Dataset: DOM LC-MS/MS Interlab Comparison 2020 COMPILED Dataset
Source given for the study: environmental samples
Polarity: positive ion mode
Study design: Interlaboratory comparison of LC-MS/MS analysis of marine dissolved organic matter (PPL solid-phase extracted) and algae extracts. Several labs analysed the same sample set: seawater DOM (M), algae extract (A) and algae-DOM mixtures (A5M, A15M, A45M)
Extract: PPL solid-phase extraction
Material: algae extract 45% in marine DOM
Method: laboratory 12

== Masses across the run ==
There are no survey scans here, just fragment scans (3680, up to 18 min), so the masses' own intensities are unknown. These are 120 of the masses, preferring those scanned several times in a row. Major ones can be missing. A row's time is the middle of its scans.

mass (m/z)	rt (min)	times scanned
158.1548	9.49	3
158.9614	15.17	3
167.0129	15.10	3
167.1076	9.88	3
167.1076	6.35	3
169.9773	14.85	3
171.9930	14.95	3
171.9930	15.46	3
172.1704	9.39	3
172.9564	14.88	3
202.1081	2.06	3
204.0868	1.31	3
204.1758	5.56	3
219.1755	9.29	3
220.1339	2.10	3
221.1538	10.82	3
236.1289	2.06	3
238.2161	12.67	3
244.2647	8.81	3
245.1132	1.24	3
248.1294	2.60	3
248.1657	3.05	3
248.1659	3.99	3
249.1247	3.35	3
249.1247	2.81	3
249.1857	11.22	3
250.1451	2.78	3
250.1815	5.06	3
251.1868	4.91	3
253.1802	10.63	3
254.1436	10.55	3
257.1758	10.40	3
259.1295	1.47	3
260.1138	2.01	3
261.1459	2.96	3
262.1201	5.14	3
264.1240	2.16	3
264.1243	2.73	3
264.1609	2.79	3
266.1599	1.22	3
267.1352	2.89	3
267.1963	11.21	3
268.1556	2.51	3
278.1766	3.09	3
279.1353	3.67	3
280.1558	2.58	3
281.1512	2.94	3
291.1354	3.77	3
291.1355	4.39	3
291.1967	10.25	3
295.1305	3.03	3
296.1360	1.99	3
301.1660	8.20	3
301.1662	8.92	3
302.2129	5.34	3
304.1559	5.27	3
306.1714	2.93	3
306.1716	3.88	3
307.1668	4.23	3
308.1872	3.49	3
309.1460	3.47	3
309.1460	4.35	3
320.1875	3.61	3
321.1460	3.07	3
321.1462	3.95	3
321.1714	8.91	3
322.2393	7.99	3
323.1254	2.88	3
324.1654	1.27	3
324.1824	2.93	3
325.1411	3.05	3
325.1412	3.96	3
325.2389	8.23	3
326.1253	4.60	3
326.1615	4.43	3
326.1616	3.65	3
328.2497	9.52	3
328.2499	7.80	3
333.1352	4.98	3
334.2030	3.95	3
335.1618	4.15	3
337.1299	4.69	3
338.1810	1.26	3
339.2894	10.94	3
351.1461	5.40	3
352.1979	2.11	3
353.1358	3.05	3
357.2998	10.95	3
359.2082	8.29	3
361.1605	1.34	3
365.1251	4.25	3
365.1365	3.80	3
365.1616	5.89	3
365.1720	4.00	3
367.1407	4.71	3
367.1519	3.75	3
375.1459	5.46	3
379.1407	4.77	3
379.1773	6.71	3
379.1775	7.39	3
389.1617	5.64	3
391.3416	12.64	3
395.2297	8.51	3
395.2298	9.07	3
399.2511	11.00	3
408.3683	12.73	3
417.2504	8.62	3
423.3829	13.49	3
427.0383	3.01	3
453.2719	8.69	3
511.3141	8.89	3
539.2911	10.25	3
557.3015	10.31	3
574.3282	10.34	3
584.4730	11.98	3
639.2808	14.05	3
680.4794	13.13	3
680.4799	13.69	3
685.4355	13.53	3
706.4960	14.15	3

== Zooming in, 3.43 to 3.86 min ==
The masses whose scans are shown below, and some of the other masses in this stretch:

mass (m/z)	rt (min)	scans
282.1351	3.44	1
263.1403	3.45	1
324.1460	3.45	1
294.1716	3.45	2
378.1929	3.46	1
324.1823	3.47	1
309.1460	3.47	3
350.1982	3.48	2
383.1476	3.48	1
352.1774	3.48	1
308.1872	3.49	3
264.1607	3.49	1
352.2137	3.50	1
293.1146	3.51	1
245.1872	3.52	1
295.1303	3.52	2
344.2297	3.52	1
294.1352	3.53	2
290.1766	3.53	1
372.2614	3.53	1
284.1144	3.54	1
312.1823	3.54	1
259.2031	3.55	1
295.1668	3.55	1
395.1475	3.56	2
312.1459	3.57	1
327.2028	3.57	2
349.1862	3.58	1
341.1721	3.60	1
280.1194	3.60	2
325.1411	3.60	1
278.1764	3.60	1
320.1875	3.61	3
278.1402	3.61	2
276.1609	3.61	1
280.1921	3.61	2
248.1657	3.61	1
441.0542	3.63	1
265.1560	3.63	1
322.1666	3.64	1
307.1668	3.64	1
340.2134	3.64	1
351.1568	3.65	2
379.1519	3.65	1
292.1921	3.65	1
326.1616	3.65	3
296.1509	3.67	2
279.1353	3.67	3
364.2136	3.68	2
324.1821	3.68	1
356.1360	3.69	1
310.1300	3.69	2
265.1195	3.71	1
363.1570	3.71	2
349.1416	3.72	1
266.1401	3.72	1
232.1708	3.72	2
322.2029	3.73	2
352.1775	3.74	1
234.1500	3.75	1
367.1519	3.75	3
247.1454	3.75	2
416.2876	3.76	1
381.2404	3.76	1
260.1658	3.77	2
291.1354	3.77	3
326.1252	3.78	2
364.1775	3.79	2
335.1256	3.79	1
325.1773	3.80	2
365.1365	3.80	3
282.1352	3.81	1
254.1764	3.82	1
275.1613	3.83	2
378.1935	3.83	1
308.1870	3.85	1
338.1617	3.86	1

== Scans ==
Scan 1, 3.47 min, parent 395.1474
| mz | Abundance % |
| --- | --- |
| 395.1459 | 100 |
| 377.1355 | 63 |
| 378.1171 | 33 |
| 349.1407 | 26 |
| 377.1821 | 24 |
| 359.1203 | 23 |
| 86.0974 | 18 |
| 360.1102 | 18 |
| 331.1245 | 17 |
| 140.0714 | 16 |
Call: Mass differences fit H2O + NH3 to 360.1102, CH2O2 to 349.1407. Ion C18H23N2O8+, likely [M+H]+ of C18H22N2O8; structure open. A better scan would help confirm this. (p = 0.74)

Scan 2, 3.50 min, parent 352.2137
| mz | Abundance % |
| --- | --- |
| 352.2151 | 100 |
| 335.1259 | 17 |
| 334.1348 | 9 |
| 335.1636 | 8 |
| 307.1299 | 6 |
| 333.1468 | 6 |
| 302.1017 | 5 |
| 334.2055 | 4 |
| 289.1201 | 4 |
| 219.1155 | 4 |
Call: Best ion formula, uncertain: C19H30NO5+. Another ion of the same compound would help confirm this.

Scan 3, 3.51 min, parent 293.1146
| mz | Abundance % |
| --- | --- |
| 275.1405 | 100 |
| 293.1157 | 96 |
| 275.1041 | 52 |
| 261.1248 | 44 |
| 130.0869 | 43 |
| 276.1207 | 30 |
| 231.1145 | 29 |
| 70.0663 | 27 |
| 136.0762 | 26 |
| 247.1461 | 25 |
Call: Mass differences fit H2O to 275.1041. Best ion formula, uncertain: C14H17N2O5+. (p = 0.83)

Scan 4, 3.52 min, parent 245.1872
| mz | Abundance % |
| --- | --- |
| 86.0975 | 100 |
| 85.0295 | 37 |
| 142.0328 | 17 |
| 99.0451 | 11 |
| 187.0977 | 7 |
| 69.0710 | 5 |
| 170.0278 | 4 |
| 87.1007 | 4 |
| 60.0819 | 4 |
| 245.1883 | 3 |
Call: Tentatively Leucylleucine, CC(C)CC(N)C(=O)NC(CC(C)C)C(=O)O or a related isomer (C12H24N2O3, [M+H]+). (p = 0.53) Class: Carboxylic acids and derivatives.

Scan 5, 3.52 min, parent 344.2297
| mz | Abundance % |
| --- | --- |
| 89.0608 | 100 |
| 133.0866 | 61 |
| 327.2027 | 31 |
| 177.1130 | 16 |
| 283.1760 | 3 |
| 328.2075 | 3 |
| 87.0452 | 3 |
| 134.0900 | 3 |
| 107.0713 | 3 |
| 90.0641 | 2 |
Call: heptaethylene glycol, OCCOCCOCCOCCOCCOCCOCCO; C14H30O8, [M+NH4]+. No standard was run. (p = 0.96). Class: Organooxygen compounds.
Candidates for C14H30O8 [M+NH4]+, with the chance of each: heptaethylene glycol, OCCOCCOCCOCCOCCOCCOCCO: 0.96; other: 0.04

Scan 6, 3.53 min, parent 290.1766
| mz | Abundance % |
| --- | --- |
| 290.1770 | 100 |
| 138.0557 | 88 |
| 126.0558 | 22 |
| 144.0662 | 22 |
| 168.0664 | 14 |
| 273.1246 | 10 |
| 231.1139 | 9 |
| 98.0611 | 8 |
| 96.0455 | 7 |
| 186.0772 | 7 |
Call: Assigned product ions: 144.0662 C6H10NO3+, 138.0557 C7H8NO2+, 126.0558 C6H8NO2+. Best ion formula, uncertain: C17H24NO3+. (p = 0.86)

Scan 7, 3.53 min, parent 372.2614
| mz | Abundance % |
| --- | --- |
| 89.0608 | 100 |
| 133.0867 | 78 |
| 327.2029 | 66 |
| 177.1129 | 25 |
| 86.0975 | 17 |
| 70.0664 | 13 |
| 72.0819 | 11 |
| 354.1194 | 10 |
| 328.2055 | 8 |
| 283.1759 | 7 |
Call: Mass differences fit C2H7N to 327.2029. Assigned product ions: 327.2029 C14H31O8+, 283.1759 C12H27O7+, 177.1129 C8H17O4+, 89.0608 C4H9O2+. Ion C16H38NO8+, likely [M+NH4]+ of C16H34O8; structure open. (p = 0.82)

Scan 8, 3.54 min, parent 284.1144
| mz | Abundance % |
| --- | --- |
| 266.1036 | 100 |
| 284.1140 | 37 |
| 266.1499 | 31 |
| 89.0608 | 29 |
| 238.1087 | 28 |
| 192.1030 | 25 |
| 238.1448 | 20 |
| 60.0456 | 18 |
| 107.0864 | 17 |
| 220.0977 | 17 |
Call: Mass differences fit H2O to 266.1036, CH2O2 to 238.1087, CH2O2 + H2O to 220.0977. Best ion formula, uncertain: C13H18NO6+. Another ion of the same compound would help confirm this. (p = 0.71)

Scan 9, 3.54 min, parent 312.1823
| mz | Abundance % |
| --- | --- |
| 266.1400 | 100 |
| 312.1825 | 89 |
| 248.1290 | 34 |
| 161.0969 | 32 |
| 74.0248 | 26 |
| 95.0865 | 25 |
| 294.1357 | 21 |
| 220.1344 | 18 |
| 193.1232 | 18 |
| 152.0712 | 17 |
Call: Peaks explained: 266.1400 C14H20NO4+, 248.1290 C14H18NO3+, 161.0969 C11H13O+, 74.0248 C2H4NO2+. Ion formula C16H26NO5+; adduct and structure open. (p = 0.99)

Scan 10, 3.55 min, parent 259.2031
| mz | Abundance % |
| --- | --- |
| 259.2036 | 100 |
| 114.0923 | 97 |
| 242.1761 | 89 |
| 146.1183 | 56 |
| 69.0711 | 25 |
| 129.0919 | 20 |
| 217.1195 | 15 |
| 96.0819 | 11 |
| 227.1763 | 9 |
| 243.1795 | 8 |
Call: Ion C13H27N2O3+, likely [M+H]+ of C13H26N2O3; structure open. (p = 0.96). Class: Fatty Acyls.
Candidates for C13H26N2O3 [M+H]+, with the chance of each: methyl 6-(6-aminohexanoylamino)hexanoate, COC(=O)CCCCCNC(=O)CCCCCN (in silico): 0.14; other: 0.86

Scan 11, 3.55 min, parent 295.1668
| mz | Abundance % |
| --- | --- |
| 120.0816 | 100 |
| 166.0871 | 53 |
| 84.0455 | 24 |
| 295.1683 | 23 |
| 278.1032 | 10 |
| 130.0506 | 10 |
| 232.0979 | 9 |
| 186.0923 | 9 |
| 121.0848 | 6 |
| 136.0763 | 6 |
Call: Ion C15H23N2O4+, likely [M+H]+ of C15H22N2O4; structure open. (p = 0.73) Class: Carboxylic acids and derivatives.

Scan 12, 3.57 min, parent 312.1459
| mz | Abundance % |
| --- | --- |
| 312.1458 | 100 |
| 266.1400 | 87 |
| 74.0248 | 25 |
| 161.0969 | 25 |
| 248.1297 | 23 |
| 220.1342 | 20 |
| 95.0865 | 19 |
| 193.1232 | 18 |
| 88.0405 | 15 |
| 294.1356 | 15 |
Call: Level 2: 3-Pyrrolidineacetic acid, 2-carboxy-4-[(1Z,3E,5R)-5-carboxy-1-methyl-1,3-hexadien-1-yl]-, (2S,3S,4S)- | C15H21NO6 | [M+H]+ | CC(=CC=CC(C)C(=O)O)C1CNC(C(=O)O)C1CC(=O)O

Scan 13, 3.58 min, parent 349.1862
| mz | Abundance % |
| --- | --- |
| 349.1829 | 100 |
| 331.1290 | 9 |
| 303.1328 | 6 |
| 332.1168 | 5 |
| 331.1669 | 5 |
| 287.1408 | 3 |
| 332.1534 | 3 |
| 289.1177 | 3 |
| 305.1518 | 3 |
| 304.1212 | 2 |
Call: Appears at about the same time as scan 5, and the two masses fit one molecule, C14H30O8, as [M+NH4]+ there and [M+Na]+ here. Going by this scan only: Reads as calcium adduct ion (CaC14H33N2O3S+). (p = 0.54)

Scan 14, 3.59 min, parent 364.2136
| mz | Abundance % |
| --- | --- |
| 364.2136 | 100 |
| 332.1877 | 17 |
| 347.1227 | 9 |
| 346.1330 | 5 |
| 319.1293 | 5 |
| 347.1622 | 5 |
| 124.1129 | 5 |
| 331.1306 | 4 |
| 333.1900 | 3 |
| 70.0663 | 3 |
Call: Mass differences fit CH4O to 332.1877. Fragment formulas: 332.1877 C19H26NO4+, 124.1129 C8H14N+, 70.0663 C4H8N+. Ion C20H30NO5+, likely [M+H]+ of C20H29NO5; structure open.

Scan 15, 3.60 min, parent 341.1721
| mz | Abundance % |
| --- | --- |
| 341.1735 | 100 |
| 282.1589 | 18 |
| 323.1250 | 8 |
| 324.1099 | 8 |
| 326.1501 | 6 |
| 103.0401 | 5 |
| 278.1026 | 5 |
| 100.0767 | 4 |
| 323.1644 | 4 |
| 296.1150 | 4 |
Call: Mass differences fit C2H7N to 296.1150. Fragment formulas: 278.1026 C14H16NO5+, 103.0401 C4H7O3+, 100.0767 C5H10NO+. Best ion formula, uncertain: C16H25N2O6+. (p = 0.72)

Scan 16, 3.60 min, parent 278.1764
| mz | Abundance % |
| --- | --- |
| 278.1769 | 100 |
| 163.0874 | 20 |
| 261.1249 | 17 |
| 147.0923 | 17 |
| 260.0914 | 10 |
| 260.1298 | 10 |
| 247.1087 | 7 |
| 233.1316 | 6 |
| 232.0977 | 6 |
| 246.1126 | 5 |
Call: Best ion formula, uncertain: C16H24NO3+.

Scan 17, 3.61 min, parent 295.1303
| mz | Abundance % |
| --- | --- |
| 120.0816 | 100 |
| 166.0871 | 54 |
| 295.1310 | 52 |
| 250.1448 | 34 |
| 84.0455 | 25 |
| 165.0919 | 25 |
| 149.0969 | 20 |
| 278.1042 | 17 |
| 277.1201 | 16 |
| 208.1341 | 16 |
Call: Assigned ions: 166.0871 C9H12NO2+, 120.0816 C8H10N+, 84.0455 C4H6NO+. [M+H]+ of C14H18N2O5: Glutamylphenylalanine, NC(CCC(=O)NC(Cc1ccccc1)C(=O)O)C(=O)O, or an isomer much like it. (p = 0.97). Class: Carboxylic acids and derivatives.
Candidates for C14H18N2O5 [M+H]+, with the chance of each: Glutamylphenylalanine, NC(CCC(=O)NC(Cc1ccccc1)C(=O)O)C(=O)O: 0.42; other: 0.58

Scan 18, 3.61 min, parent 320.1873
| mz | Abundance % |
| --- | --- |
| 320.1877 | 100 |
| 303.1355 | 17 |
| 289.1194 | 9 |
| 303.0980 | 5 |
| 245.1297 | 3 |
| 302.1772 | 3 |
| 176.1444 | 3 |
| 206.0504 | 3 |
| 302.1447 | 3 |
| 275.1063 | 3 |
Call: Likely metal adduct ion. (p = 0.52)

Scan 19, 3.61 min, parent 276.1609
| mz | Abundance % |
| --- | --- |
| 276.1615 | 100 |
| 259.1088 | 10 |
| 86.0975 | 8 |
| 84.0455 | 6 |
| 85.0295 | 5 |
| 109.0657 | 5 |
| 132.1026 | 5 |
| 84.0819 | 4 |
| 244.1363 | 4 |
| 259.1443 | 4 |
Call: Assigned product ions: 132.1026 C6H14NO2+, 109.0657 C7H9O+, 86.0975 C5H12N+, 85.0295 C4H5O2+, 84.0819 C5H10N+, 84.0455 C4H6NO+. Best ion formula, uncertain: C16H22NO3+. (p = 0.52)

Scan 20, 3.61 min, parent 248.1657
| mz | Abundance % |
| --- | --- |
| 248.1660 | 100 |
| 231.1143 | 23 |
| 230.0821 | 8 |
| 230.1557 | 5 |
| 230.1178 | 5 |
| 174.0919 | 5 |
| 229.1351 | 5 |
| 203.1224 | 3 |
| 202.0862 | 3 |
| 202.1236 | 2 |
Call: Mass differences fit H2O to 230.1557. Peaks explained: 230.1557 C15H20NO+, 202.1236 C13H16NO+, 174.0919 C11H12NO+. Ion formula C15H22NO2+; adduct and structure open.

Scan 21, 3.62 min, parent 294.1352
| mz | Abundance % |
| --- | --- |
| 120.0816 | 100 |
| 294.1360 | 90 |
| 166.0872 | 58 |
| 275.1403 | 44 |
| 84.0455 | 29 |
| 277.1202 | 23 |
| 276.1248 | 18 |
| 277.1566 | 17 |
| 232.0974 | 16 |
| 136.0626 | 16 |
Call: Ion C15H20NO5+, likely [M+H]+ of C15H19NO5; structure open. (p = 0.92). Class: Carboxylic acids and derivatives.
Candidates for C15H19NO5 [M+H]+, with the chance of each: 6-[(1-carboxy-2-phenylethyl)amino]-6-oxohexanoic acid, O=C(O)CCCCC(=O)NC(Cc1ccccc1)C(=O)O (in silico): 0.11; other: 0.89

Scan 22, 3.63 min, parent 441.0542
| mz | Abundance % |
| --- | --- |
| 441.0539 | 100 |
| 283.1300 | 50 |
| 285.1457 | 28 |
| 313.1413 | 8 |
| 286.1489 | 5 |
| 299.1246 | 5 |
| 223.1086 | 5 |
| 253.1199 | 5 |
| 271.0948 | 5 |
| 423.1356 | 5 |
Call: No confident formula. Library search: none.

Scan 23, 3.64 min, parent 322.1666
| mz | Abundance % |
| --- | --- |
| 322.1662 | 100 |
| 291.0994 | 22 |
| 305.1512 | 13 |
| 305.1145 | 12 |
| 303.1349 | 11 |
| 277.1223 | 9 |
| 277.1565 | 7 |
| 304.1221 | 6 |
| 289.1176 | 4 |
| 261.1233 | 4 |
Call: Likely metal adduct ion. (p = 0.59)

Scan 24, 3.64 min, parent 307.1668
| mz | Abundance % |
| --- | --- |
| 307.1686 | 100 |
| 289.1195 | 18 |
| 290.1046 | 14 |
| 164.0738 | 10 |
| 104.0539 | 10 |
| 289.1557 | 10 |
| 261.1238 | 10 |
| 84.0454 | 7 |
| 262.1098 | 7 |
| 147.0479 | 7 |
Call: Mass differences fit H2O to 289.1557, C2H7N to 262.1098, C2H6O to 261.1238. Best ion formula, uncertain: C16H23N2O4+. A better scan would help confirm this. (p = 0.86)

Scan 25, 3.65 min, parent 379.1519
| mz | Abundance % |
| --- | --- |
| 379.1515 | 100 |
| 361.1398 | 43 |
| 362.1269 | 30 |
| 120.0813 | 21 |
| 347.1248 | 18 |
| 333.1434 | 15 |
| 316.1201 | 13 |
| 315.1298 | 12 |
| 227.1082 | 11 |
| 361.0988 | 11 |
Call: Mass differences fit NH3 to 362.1269, CH4O to 347.1248. Fragments: 362.1269 C18H20NO7+, 361.1398 C18H21N2O6+, 347.1248 C17H19N2O6+, 120.0813 C8H10N+. Best ion formula, uncertain: C18H23N2O7+. (p = 0.64)

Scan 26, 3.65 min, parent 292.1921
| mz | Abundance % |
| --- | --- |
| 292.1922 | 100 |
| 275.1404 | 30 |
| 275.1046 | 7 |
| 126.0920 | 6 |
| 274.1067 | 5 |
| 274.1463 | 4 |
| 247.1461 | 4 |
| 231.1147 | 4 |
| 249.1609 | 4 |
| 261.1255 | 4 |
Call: No confident formula. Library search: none.

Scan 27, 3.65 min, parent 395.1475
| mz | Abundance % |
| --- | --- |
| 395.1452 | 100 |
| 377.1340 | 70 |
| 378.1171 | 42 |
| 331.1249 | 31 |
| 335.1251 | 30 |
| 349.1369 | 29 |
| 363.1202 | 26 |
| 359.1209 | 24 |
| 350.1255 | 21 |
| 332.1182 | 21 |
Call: Mass differences fit CH4O to 363.1202, CH3NO to 350.1255, C2H4O2 to 335.1251. Candidate ion formulas, none certain: C19H24FN2O4S+ 0.16. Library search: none.

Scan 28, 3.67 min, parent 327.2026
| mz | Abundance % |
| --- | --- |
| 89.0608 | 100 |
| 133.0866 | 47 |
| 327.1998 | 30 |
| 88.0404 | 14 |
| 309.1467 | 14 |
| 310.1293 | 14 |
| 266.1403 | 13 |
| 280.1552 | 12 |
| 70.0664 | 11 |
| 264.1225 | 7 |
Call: Comes out with scan 5, and the two masses fit one molecule, C14H30O8, as [M+NH4]+ there and [M+H]+ here. Without that clue: Low-mass fragments fit 89.0608 C4H9O2+, 88.0404 C3H6NO2+, 70.0664 C4H8N+. Possible markers: 89.0608 (polyethylene glycol unit). No confident formula. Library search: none.

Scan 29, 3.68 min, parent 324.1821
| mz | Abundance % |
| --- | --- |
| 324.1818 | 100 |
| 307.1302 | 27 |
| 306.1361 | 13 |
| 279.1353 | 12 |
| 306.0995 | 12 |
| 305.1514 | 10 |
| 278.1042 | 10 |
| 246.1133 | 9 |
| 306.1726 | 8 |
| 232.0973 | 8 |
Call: Mass differences fit H2O to 306.1726. Best ion formula, uncertain: C17H26NO5+.

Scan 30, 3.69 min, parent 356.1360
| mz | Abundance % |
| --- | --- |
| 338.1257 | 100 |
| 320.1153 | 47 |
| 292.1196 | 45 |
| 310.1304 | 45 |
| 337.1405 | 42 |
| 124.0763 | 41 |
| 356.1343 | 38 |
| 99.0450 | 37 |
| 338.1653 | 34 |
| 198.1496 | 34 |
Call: Mass differences fit H2O to 338.1257, 2 H2O to 320.1153, CH2O2 to 310.1304, CH2O2 + H2O to 292.1196. Best ion formula, uncertain: C16H22NO8+. A better scan would help confirm this. (p = 0.76)

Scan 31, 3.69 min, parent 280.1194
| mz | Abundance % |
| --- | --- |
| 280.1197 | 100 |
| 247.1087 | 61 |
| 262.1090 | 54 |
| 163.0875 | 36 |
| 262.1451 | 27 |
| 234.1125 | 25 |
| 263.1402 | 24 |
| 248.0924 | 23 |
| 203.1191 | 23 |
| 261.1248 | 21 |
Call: Mass differences fit H2O to 262.1090, CH4O to 248.0924. Fragment formulas: 262.1090 C14H16NO4+, 248.0924 C13H14NO4+, 234.1125 C13H16NO3+. Best ion formula, uncertain: C14H18NO5+.

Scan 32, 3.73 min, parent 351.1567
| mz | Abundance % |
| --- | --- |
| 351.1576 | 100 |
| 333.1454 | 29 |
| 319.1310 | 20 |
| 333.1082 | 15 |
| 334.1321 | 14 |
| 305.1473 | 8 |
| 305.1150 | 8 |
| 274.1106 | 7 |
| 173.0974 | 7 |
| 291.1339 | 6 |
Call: Mass differences fit H2O to 333.1454, CH4O to 319.1310, C2H6O to 305.1150. Best ion formula, uncertain: C17H23N2O6+. (p = 0.85)

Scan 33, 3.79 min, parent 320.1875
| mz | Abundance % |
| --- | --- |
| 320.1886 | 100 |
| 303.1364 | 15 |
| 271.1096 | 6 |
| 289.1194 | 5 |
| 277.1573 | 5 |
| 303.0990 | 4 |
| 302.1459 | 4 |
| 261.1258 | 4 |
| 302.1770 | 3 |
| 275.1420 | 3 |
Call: Mass differences fit H2O to 302.1770. Best ion formula, uncertain: C18H26NO4+. A better scan would help confirm this.

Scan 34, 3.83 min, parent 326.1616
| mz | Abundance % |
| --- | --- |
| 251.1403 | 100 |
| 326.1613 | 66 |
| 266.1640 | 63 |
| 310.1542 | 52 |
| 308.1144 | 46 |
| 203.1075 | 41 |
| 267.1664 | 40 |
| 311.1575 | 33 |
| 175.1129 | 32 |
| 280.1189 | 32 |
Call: Mass differences fit C2H6O to 280.1189. Fragments: 280.1189 C14H18NO5+, 203.1075 C13H15O2+, 175.1129 C12H15O+. Ion C16H24NO6+, likely [M+H]+ of C16H23NO6; structure open. (p = 0.78)

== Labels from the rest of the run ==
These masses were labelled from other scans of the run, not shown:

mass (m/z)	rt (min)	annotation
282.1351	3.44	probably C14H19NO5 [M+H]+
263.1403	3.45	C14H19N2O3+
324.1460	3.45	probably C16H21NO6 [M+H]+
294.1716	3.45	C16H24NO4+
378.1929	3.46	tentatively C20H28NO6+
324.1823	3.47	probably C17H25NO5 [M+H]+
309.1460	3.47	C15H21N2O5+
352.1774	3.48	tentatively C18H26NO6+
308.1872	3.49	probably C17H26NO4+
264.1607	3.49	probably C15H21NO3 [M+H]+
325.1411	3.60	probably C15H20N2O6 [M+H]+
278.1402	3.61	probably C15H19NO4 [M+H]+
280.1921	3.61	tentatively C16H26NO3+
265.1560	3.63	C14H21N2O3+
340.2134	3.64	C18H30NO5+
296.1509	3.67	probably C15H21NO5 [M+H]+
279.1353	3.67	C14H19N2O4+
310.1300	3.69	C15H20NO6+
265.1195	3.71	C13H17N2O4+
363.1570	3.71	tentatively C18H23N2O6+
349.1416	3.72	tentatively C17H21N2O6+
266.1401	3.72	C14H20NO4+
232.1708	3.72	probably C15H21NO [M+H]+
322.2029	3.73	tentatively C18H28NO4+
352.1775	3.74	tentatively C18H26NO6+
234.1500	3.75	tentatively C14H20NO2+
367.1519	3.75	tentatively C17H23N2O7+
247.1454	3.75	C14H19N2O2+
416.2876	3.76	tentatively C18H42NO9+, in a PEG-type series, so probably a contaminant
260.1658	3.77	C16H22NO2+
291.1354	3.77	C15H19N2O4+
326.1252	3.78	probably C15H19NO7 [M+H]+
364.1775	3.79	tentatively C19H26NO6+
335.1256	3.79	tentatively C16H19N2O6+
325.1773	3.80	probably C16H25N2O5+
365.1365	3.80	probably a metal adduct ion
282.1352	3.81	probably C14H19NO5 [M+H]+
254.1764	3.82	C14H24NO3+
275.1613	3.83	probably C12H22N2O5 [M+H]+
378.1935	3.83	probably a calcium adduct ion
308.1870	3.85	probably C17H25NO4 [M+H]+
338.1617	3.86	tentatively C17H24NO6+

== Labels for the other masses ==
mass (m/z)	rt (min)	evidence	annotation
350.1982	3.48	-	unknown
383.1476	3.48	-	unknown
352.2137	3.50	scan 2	tentatively C19H30NO5+
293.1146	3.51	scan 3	tentatively C14H17N2O5+
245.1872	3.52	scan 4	tentatively Leucylleucine or an isomer, C12H24N2O3 [M+H]+
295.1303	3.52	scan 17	Glutamylphenylalanine or an isomer, C14H18N2O5 [M+H]+
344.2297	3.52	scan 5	heptaethylene glycol, C14H30O8 [M+NH4]+, usually a lab contaminant
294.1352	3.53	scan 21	probably C15H19NO5 [M+H]+
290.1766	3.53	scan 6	tentatively C17H24NO3+
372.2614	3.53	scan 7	probably C16H34O8 [M+NH4]+, in a PEG-type series, so probably a contaminant
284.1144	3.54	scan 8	tentatively C13H18NO6+
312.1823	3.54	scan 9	C16H26NO5+
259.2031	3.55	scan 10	probably C13H26N2O3 [M+H]+
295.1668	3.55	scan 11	probably C15H22N2O4 [M+H]+
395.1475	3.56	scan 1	probably C18H22N2O8 [M+H]+
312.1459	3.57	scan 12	putatively 3-Pyrrolidineacetic acid, 2-carboxy-4-[(1Z,3E,5R)-5-carboxy-1-methyl-1,3-hexadien-1-yl]-, (2S,3S,4S)-, C15H21NO6 [M+H]+
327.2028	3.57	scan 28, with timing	probably [M+H]+ of the molecule that gives 344.2297 (heptaethylene glycol), usually a lab contaminant
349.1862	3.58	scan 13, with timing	probably [M+Na]+ of the molecule that gives 344.2297 (heptaethylene glycol), usually a lab contaminant
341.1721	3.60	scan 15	tentatively C16H25N2O6+
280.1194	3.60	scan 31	tentatively C14H18NO5+
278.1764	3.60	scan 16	tentatively C16H24NO3+
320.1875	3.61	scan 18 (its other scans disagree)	probably a metal adduct ion
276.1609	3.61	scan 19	tentatively C16H22NO3+
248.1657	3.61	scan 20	probably C15H22NO2+
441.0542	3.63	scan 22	unknown
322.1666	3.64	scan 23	probably a metal adduct ion
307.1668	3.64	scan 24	tentatively C16H23N2O4+
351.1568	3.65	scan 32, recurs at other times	tentatively C17H23N2O6+ (perhaps background, or a peak's tail)
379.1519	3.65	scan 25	tentatively C18H23N2O7+
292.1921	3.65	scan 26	unknown
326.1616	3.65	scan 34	probably C16H23NO6 [M+H]+
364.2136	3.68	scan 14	probably C20H29NO5 [M+H]+
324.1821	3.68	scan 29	tentatively C17H26NO5+
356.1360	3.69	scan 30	tentatively C16H22NO8+
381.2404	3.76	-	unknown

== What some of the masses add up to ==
- At 3.52 min, 3 masses probably come from one molecule, heptaethylene glycol (C14H30O8), usually a lab contaminant: 344.2297 [M+NH4]+, 327.2028 [M+H]+ and 349.1862 [M+Na]+.